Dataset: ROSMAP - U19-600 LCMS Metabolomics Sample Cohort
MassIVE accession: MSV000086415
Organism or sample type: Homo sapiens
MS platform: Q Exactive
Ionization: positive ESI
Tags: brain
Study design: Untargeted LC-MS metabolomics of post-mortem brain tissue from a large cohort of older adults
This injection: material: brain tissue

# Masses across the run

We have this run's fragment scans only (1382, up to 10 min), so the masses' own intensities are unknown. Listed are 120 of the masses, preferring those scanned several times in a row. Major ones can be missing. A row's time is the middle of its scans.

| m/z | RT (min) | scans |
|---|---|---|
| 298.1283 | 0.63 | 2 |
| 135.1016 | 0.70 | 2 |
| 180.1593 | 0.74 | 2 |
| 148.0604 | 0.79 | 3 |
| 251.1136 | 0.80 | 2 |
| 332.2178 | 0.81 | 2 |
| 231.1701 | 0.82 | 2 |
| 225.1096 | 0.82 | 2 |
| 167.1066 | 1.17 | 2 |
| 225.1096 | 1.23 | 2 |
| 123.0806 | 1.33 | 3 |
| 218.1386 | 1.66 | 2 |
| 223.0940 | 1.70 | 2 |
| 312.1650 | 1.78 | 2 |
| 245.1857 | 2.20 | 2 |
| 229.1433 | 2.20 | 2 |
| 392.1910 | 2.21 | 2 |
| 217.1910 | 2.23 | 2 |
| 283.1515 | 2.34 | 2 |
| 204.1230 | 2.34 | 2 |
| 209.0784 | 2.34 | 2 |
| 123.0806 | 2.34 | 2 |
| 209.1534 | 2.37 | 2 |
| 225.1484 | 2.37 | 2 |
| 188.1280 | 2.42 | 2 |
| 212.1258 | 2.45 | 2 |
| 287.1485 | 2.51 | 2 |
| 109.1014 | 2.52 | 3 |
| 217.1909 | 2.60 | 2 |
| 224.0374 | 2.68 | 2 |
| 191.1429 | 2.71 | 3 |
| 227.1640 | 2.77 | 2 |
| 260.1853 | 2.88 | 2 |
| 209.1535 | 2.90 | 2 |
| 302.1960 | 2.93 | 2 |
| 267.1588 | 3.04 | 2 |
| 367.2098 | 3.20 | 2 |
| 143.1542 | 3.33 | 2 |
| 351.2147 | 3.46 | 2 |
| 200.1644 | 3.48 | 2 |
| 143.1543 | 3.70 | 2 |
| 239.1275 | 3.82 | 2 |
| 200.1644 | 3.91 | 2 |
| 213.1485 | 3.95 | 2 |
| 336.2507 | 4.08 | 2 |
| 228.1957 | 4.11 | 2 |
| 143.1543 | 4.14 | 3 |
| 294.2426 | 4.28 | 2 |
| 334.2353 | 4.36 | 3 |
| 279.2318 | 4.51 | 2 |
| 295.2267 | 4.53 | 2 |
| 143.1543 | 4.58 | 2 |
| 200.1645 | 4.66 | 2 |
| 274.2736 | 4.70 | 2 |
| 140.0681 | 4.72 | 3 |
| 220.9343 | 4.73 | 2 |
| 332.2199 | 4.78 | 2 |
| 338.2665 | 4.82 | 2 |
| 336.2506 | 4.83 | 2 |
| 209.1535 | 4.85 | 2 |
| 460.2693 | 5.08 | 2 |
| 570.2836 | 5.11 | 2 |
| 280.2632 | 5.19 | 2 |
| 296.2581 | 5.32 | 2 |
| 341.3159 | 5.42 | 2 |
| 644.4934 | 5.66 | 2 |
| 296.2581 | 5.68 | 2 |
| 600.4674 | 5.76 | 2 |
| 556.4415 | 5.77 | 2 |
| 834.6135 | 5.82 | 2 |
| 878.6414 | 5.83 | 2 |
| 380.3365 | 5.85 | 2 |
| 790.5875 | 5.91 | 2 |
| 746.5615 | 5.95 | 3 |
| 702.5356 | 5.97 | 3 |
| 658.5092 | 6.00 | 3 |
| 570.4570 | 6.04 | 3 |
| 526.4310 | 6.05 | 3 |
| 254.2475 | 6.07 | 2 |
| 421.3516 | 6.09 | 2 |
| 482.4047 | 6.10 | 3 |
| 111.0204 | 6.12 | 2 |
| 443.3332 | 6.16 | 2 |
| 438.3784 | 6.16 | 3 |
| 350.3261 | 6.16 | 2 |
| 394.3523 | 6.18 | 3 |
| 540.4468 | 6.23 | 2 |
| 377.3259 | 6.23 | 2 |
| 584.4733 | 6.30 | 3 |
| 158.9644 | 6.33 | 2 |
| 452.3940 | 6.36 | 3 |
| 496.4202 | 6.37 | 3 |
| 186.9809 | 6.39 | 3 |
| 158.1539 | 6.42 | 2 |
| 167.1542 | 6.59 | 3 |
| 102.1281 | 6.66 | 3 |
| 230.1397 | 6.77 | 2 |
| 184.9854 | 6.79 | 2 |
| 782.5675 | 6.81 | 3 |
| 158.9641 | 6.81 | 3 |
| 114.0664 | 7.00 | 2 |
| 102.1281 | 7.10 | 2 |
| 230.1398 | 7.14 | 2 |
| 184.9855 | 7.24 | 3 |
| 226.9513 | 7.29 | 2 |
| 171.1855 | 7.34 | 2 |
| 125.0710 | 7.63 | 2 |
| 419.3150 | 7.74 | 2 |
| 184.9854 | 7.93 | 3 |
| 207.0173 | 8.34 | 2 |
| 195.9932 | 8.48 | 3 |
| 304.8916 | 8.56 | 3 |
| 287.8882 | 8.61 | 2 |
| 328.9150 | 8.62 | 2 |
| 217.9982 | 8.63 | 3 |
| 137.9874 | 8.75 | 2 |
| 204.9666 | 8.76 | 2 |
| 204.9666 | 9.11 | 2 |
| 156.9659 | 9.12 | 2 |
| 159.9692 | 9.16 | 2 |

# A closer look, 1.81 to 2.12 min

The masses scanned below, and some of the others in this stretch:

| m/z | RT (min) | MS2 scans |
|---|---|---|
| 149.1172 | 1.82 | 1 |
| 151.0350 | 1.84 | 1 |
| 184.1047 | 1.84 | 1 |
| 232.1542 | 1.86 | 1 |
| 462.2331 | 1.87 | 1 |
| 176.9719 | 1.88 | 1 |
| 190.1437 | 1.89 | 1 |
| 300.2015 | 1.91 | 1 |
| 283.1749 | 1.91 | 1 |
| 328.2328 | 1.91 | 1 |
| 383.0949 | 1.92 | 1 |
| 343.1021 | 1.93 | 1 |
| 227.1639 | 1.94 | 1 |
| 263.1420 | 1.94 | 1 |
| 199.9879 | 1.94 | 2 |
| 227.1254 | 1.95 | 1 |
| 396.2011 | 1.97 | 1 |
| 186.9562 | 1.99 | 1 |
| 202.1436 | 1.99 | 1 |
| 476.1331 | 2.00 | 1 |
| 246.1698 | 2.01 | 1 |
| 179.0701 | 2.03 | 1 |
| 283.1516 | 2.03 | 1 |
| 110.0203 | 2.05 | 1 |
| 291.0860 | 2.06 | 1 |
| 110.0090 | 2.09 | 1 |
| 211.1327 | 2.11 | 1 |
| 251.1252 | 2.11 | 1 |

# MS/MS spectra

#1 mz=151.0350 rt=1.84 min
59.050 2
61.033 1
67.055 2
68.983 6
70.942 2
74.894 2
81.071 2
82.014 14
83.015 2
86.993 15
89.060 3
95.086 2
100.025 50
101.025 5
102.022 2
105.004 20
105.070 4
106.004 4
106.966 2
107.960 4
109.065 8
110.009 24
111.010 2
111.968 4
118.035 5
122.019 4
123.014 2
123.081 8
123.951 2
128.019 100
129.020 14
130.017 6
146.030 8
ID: Probably not a sample metabolite as such: magnesium adduct ion, MgC5H7N2O2+.

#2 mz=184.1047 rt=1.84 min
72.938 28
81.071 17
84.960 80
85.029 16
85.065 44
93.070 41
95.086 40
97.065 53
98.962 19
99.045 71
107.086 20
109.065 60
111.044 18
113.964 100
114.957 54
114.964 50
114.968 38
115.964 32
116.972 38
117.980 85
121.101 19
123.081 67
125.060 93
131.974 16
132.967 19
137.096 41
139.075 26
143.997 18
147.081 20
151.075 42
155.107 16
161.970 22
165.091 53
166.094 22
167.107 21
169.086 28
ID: C10H15O3+; most likely C10H14O3 as [M+H]+. No structure assigned. What was isolated is the M+1 isotope of that ion.

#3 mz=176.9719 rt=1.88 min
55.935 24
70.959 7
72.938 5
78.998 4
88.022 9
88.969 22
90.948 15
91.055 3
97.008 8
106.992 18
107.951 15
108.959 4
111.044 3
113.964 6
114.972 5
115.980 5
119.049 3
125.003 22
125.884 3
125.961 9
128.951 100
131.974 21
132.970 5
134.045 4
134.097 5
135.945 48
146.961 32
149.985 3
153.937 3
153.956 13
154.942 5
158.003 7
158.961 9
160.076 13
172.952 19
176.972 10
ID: Reads as inorganic or metal-containing ion.

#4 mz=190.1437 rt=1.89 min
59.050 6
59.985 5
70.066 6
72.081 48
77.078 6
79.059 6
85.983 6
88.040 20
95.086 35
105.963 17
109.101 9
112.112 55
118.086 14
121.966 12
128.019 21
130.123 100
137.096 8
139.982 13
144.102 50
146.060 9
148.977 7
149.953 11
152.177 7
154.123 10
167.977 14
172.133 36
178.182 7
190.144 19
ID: Neutral losses: H2O to 172.133, C2H6O to 144.102, C2H4O2 to 130.123. Assigned product ions: 144.102 C7H14NO2+, 130.123 C7H16NO+, 112.112 C7H14N+, 72.081 C4H10N+. C9H20NO3+; most likely C9H19NO3 as [M+H]+. No structure assigned. Likely class: Carboxylic acids and derivatives.

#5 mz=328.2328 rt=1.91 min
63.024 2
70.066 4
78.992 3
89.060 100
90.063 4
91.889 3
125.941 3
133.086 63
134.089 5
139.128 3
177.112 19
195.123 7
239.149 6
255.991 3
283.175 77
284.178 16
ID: Neutral losses: C2H7N to 283.175. Fragments: 283.175 C12H27O7+, 177.112 C8H17O4+, 133.086 C6H13O3+, 89.060 C4H9O2+. Tentatively CCOCCOCCOCCOCCOCCOCCO (C14H30O7, [M+NH4]+).
Candidates for C14H30O7 [M+NH4]+, with the chance of each: CCOCCOCCOCCOCCOCCOCCO 0.62; none of these 0.38

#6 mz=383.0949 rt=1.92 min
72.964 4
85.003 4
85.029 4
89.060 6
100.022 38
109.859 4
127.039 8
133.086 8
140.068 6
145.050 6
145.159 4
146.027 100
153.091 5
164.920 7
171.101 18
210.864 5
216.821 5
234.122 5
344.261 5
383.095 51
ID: Small ions: 171.101 C9H15O3+, 145.050 C6H9O4+, 133.086 C6H13O3+, 127.039 C6H7O3+, 89.060 C4H9O2+.

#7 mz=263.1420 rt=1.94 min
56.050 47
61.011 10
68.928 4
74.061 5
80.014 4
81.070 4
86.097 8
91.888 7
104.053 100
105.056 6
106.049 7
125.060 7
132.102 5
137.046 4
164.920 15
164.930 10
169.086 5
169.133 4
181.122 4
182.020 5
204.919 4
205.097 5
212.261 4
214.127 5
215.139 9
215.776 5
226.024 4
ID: Fragments: 215.139 C10H19N2O3+, 104.053 C4H10NS+, 61.011 C2H5S+, 56.050 C3H6N+. C11H23N2O3S+; most likely C11H22N2O3S as [M+H]+. No structure assigned.

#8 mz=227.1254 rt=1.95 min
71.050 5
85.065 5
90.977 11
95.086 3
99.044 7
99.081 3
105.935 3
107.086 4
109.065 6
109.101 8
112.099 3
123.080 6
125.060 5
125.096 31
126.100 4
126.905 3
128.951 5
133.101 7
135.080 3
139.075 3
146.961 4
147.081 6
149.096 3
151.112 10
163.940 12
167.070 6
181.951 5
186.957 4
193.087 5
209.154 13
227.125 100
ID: Tentative composition C10H20NaO4+. The call may need more than this one scan.

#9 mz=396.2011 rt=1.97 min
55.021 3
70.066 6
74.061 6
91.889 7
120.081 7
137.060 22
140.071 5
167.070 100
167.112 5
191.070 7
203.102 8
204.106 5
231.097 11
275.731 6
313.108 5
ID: Peaks explained: 167.070 C9H11O3+, 137.060 C8H9O2+. C20H30NO7+; most likely C20H26O7 as [M+NH4]+. No structure assigned.

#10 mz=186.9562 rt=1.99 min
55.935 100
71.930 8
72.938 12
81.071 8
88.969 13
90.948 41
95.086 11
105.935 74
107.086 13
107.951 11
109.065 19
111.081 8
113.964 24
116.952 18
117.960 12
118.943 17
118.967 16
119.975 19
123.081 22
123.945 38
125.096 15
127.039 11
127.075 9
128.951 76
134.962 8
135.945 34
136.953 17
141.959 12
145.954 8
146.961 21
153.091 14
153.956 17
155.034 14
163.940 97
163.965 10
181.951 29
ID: Reads as inorganic or metal-containing ion.

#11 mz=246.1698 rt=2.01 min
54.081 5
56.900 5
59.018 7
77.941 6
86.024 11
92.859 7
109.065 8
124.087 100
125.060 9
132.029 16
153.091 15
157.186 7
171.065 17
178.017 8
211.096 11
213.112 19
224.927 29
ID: The ion is C12H24NO4+. A better scan would help confirm this.

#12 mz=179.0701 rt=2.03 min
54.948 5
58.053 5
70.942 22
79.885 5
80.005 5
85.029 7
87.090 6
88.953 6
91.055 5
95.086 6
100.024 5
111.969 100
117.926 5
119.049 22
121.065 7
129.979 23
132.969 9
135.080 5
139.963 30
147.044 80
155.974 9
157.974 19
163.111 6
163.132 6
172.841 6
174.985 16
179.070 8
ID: Neutral losses: CH4O to 147.044, C2H4O2 to 119.049. Fragment formulas: 147.044 C9H7O2+, 121.065 C8H9O+, 119.049 C8H7O+, 85.029 C4H5O2+. Tentative composition C10H11O3+. Some main peaks are unassigned, so the spectrum may be mixed.

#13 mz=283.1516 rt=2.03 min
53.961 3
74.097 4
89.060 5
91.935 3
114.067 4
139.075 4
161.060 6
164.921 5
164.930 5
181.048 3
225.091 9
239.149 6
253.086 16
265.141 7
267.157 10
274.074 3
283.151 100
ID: Neutral losses: H2O to 265.141. Tentative composition C13H24NaO5+. A better scan would help confirm this.

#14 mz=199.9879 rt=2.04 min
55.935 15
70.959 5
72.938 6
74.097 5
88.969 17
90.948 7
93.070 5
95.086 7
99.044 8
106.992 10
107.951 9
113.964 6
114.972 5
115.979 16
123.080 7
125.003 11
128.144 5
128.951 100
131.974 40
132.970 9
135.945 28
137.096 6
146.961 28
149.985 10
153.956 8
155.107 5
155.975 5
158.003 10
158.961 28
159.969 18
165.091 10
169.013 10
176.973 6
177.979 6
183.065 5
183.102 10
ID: Reads as inorganic or metal-containing ion.

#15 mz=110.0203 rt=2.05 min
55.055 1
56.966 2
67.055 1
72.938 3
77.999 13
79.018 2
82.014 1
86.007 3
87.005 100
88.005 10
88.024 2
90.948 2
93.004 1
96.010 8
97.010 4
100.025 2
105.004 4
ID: Reads as inorganic or metal-containing ion. A better scan would help confirm this.

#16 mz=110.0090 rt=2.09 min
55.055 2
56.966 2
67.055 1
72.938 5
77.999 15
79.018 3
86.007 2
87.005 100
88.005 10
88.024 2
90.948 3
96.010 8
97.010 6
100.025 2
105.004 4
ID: Probably not a sample metabolite as such: magnesium adduct ion, MgC3H4NO2+.

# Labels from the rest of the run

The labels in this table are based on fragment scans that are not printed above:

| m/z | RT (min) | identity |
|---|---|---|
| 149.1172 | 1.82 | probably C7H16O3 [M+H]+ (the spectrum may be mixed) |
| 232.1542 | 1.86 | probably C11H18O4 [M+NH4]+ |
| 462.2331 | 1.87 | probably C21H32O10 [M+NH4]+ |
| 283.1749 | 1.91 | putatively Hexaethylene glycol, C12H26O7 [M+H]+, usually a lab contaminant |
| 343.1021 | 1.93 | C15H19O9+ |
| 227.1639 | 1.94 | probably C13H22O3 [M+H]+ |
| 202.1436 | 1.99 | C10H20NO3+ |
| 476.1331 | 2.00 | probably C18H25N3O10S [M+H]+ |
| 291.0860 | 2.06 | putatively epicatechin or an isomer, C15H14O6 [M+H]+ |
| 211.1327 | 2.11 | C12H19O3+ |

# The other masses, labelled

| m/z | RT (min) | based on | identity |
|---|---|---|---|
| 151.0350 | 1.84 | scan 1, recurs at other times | probably a magnesium adduct ion (perhaps background, or a peak's tail) |
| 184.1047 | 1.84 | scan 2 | perhaps an isotope peak of C10H15O3+ |
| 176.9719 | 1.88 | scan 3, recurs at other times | probably an inorganic or metal-containing ion (perhaps background, or a peak's tail) |
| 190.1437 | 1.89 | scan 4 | probably C9H19NO3 [M+H]+ |
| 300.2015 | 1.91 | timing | probably [M+NH4]+ of the molecule that gives 283.1749 (putatively Hexaethylene glycol), usually a lab contaminant |
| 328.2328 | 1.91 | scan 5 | tentatively CCOCCOCCOCCOCCOCCOCCO, C14H30O7 [M+NH4]+, usually a lab contaminant |
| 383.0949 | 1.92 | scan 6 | unassigned |
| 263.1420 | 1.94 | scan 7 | probably C11H22N2O3S [M+H]+ |
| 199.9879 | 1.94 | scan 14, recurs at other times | probably an inorganic or metal-containing ion (perhaps background, or a peak's tail) |
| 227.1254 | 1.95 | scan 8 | tentatively C10H20NaO4+ |
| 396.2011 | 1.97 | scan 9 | probably C20H26O7 [M+NH4]+ |
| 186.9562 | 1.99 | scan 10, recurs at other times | probably an inorganic or metal-containing ion (perhaps background, or a peak's tail) |
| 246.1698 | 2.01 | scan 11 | probably C12H24NO4+ |
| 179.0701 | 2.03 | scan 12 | tentatively C10H11O3+ (the spectrum may be mixed) |
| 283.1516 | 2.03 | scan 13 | tentatively C13H24NaO5+ |
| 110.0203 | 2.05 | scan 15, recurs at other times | probably an inorganic or metal-containing ion (perhaps background, or a peak's tail) |
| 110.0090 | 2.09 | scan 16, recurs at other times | probably a magnesium adduct ion (perhaps background, or a peak's tail) |
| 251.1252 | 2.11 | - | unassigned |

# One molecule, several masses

- At 1.91 min, 2 masses probably come from one molecule, putatively Hexaethylene glycol (C12H26O7), usually a lab contaminant: 283.1749 [M+H]+ and 300.2015 [M+NH4]+.